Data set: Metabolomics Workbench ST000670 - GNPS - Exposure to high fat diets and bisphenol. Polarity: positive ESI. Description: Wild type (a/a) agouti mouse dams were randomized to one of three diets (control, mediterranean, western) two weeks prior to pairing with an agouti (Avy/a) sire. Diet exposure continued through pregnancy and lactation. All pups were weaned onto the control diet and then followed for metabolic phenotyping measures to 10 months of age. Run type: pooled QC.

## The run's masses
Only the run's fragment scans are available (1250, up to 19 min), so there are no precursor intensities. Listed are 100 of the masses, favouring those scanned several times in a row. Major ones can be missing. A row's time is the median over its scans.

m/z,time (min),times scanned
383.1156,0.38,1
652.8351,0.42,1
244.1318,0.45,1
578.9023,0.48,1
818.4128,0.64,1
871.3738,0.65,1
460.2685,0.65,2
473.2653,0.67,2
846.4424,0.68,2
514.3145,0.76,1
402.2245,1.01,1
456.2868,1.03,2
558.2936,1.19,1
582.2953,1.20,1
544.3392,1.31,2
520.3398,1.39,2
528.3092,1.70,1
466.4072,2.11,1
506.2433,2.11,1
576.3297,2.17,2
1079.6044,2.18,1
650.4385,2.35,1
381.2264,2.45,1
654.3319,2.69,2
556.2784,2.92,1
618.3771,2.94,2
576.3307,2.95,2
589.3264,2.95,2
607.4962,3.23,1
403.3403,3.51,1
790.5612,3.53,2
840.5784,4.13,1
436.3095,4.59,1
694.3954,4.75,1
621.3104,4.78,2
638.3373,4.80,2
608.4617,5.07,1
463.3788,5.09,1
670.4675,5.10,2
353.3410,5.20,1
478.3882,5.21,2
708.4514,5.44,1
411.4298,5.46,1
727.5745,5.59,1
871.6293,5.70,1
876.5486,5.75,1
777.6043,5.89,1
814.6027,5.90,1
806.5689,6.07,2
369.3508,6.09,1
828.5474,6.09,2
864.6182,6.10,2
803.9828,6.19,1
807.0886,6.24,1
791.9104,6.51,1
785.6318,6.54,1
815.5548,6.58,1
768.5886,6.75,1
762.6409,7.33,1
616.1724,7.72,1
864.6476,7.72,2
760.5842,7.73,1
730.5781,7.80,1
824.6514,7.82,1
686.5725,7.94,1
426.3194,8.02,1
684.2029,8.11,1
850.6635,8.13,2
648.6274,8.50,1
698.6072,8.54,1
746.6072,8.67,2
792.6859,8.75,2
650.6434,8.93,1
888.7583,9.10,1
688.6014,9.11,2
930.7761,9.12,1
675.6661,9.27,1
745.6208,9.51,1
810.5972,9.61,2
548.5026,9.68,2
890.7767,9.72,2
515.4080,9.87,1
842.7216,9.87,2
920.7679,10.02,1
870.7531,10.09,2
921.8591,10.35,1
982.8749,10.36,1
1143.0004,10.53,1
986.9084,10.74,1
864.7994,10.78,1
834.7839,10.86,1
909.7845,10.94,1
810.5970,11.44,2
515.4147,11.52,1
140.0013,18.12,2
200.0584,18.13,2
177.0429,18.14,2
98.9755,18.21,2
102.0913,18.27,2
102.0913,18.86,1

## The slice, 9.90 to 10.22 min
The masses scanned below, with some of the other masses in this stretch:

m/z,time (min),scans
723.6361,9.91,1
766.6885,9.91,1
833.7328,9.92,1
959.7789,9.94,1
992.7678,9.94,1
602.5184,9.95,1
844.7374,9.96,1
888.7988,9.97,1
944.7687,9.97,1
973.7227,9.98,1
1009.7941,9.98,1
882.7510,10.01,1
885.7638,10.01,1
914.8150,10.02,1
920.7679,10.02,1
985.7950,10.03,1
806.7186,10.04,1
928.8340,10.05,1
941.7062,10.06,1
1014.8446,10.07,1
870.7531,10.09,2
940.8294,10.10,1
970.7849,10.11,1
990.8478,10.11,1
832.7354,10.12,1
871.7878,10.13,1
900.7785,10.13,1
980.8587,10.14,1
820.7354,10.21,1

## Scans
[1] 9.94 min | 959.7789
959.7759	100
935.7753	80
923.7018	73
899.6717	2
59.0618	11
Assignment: Composition C61H103N2O6+; not identified further. This ion alone may not settle the call.

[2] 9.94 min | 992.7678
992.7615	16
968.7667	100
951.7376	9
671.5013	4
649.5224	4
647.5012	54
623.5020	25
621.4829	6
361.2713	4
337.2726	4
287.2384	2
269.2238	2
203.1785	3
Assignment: Composition C65H102NO6+; not identified further.

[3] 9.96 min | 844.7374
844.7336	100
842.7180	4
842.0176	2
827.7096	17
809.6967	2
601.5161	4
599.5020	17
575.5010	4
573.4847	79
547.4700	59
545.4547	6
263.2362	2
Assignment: [M+NH4]+ of TG 50:4, C53H94O6 (rule-based lipid annotation).
Fragment ions: 545.4547 C35H61O4+; 547.4700 C35H63O4+; 573.4847 C37H65O4+; 575.5010 C37H67O4+; 599.5020 C39H67O4+; 601.5161 C39H69O4+; 827.7096 C53H95O6+; 844.7336 precursor

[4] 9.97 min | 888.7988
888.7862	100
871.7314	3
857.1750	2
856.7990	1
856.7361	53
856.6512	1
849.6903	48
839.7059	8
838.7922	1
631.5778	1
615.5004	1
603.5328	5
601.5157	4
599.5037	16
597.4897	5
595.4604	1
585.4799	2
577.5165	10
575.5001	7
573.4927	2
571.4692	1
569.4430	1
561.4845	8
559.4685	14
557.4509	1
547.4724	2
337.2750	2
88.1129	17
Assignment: Tentative composition C56H106NO6+.

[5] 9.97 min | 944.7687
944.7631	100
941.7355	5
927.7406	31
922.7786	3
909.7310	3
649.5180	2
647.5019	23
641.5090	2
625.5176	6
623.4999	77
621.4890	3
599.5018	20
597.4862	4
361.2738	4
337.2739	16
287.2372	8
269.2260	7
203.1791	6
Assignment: [M+NH4]+ of TG 58:10, C61H98O6 (rule-based lipid annotation).
Fragment ions: 203.1791 C15H23+; 269.2260 C20H29+; 287.2372 C20H31O+; 337.2739 C21H37O3+; 361.2738 C23H37O3+; 597.4862 C39H65O4+; 599.5018 C39H67O4+; 621.4890 C41H65O4+; 623.4999 C41H67O4+; 625.5176 C41H69O4+; 647.5019 C43H67O4+; 927.7406 C61H99O6+; 944.7631 precursor

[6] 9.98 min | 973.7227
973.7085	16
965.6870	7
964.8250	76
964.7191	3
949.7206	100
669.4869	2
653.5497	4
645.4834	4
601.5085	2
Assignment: Tentative composition C63H98NaO6+. A better scan would help confirm this.

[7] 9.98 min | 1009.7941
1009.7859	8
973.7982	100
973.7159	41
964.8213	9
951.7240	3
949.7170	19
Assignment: Tentative composition C65H105N2O6+. This ion alone may not settle the call.

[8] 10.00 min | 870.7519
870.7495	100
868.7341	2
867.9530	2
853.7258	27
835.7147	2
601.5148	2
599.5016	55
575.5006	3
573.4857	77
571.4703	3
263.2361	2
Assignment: triacylglycerol; TG 52:5; C55H96O6; [M+NH4]+.
Fragment ions: 573.4857 C37H65O4+; 599.5016 C39H67O4+; 853.7258 C55H97O6+; 870.7495 precursor

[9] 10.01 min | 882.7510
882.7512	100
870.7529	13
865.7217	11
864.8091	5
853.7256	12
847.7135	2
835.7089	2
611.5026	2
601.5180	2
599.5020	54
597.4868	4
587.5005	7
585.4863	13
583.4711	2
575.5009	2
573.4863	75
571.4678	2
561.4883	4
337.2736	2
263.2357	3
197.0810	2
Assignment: triacylglycerol; TG 53:6; C56H96O6; [M+NH4]+.
Fragment ions: 561.4883 C36H65O4+; 573.4863 C37H65O4+; 585.4863 C38H65O4+; 587.5005 C38H67O4+; 597.4868 C39H65O4+; 599.5020 C39H67O4+; 853.7256 C55H97O6+; 882.7512 precursor

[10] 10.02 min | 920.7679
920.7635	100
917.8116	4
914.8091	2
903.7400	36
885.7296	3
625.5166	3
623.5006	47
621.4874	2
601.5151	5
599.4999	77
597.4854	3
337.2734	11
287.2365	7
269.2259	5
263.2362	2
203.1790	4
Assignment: [M+NH4]+ of TG 56:8, C59H98O6 (rule-based lipid annotation). Only the total of carbons and double bonds is known.
Fragment ions: 203.1790 C15H23+; 269.2259 C20H29+; 287.2365 C20H31O+; 337.2734 C21H37O3+; 599.4999 C39H67O4+; 623.5006 C41H67O4+; 885.7296 C59H97O5+; 903.7400 C59H99O6+; 920.7635 precursor

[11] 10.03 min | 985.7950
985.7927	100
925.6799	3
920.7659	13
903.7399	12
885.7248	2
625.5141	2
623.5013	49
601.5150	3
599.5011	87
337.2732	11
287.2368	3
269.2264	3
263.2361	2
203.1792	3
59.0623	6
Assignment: Composition C63H105N2O6+; not identified further. This ion alone may not settle the call. Estimated probability 0.90.
Fragment ions: 337.2732 C21H37O3+; 903.7399 C59H99O6+; 920.7659 C59H102NO6+; 985.7927 precursor

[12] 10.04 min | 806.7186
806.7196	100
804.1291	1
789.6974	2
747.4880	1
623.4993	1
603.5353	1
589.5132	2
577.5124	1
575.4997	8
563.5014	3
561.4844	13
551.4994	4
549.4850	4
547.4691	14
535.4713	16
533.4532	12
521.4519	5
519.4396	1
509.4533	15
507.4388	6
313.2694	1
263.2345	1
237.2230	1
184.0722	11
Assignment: Lipid: TG 47:2 (C50H92O6, [M+NH4]+).
Fragment ions: 507.4388 C32H59O4+; 519.4396 C33H59O4+; 533.4532 C34H61O4+; 535.4713 C34H63O4+; 547.4691 C35H63O4+; 549.4850 C35H65O4+; 561.4844 C36H65O4+; 563.5014 C36H67O4+; 603.5353 C39H71O4+; 789.6974 C50H93O6+; 806.7196 precursor

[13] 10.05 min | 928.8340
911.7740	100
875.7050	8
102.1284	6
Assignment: Composition C59H110NO6+; not identified further. A better scan would help confirm this.

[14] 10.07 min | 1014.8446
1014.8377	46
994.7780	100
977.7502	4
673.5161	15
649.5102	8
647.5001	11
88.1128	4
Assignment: Tentative composition C66H112NO6+. A better scan would help confirm this. Much of the strong signal is not assigned to this ion.

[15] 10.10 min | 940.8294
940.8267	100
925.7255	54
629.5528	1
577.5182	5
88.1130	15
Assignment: Tentative composition C60H110NO6+. A better scan would help confirm this.

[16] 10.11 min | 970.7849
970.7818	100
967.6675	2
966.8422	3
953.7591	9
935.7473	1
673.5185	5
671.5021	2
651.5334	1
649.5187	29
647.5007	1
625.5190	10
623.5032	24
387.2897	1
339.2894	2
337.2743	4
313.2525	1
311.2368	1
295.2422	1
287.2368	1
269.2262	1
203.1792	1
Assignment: [M+NH4]+ of TG 60:11, C63H100O6 (rule-based lipid annotation).
Fragment ions: 203.1792 C15H23+; 269.2262 C20H29+; 287.2368 C20H31O+; 337.2743 C21H37O3+; 339.2894 C21H39O3+; 623.5032 C41H67O4+; 625.5190 C41H69O4+; 647.5007 C43H67O4+; 649.5187 C43H69O4+; 671.5021 C45H67O4+; 673.5185 C45H69O4+; 953.7591 C63H101O6+; 970.7818 precursor

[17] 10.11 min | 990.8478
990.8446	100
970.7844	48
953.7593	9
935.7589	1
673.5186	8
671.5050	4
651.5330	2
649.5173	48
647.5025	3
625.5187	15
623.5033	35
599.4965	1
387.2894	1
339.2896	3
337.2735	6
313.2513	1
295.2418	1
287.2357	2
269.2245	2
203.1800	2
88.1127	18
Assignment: Tentative composition C64H112NO6+. Estimated probability 0.61.
Fragment ions: 337.2735 C21H37O3+; 339.2896 C21H39O3+; 623.5033 C41H67O4+; 625.5187 C41H69O4+; 647.5025 C43H67O4+; 649.5173 C43H69O4+; 990.8446 precursor

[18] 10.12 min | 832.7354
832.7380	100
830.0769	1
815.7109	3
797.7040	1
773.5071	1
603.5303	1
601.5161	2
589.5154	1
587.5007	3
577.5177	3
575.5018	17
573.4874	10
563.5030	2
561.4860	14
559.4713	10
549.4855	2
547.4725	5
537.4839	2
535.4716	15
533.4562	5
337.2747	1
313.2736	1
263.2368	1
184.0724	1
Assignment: Level 3: TG 49:3 | C52H94O6 | [M+NH4]+. Only the total of carbons and double bonds is known.
Fragment ions: 263.2368 C18H31O+; 313.2736 C19H37O3+; 533.4562 C34H61O4+; 535.4716 C34H63O4+; 547.4725 C35H63O4+; 549.4855 C35H65O4+; 559.4713 C36H63O4+; 561.4860 C36H65O4+; 563.5030 C36H67O4+; 573.4874 C37H65O4+; 575.5018 C37H67O4+; 577.5177 C37H69O4+; 587.5007 C38H67O4+; 601.5161 C39H69O4+; 797.7040 C52H93O5+; 815.7109 C52H95O6+; 832.7380 precursor

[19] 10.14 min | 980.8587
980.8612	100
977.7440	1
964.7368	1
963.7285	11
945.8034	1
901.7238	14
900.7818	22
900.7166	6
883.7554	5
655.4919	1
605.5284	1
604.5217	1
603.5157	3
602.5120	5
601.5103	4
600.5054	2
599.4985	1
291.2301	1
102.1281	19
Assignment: Tentative composition C63H114NO6+. A better scan would help confirm this. Estimated probability 0.70.
Fragment ions: 291.2301 C19H31O2+; 602.5120 C38H68NO4+; 655.4919 C41H67O6+; 900.7818 C60H102NO4+; 980.8612 precursor

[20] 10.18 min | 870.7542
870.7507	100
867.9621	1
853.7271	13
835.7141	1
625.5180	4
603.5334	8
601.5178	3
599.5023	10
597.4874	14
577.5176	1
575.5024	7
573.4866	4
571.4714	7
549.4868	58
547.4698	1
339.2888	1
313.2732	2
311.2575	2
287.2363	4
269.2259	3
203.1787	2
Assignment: [M+NH4]+ of TG 52:5, C55H96O6 (rule-based lipid annotation).
Fragment ions: 269.2259 C20H29+; 287.2363 C20H31O+; 313.2732 C19H37O3+; 549.4868 C35H65O4+; 571.4714 C37H63O4+; 573.4866 C37H65O4+; 575.5024 C37H67O4+; 597.4874 C39H65O4+; 599.5023 C39H67O4+; 601.5178 C39H69O4+; 603.5334 C39H71O4+; 625.5180 C41H69O4+; 853.7271 C55H97O6+; 870.7507 precursor

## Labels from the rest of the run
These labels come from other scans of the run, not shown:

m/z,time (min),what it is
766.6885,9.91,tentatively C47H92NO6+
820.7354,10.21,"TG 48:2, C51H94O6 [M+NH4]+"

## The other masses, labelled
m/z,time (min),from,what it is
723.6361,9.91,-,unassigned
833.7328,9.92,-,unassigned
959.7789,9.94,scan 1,probably C61H103N2O6+
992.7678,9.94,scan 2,probably C65H102NO6+
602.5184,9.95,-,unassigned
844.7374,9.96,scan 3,"TG 50:4, C53H94O6 [M+NH4]+"
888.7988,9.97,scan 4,tentatively C56H106NO6+
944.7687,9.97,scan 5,"TG 58:10, C61H98O6 [M+NH4]+"
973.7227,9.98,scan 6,tentatively C63H98NaO6+
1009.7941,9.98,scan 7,tentatively C65H105N2O6+
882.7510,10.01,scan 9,"TG 53:6, C56H96O6 [M+NH4]+"
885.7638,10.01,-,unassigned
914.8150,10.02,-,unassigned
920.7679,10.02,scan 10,"TG 56:8, C59H98O6 [M+NH4]+"
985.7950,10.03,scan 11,probably C63H105N2O6+
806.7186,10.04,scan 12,"TG 47:2, C50H92O6 [M+NH4]+"
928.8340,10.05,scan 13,probably C59H110NO6+
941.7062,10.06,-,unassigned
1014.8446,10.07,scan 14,tentatively C66H112NO6+ (the spectrum may be mixed)
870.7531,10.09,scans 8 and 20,"TG 52:5, C55H96O6 [M+NH4]+"
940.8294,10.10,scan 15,tentatively C60H110NO6+
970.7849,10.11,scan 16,"TG 60:11, C63H100O6 [M+NH4]+"
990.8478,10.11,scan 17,tentatively C64H112NO6+
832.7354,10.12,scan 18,"TG 49:3, C52H94O6 [M+NH4]+"
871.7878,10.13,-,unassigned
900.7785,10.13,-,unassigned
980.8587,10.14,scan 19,tentatively C63H114NO6+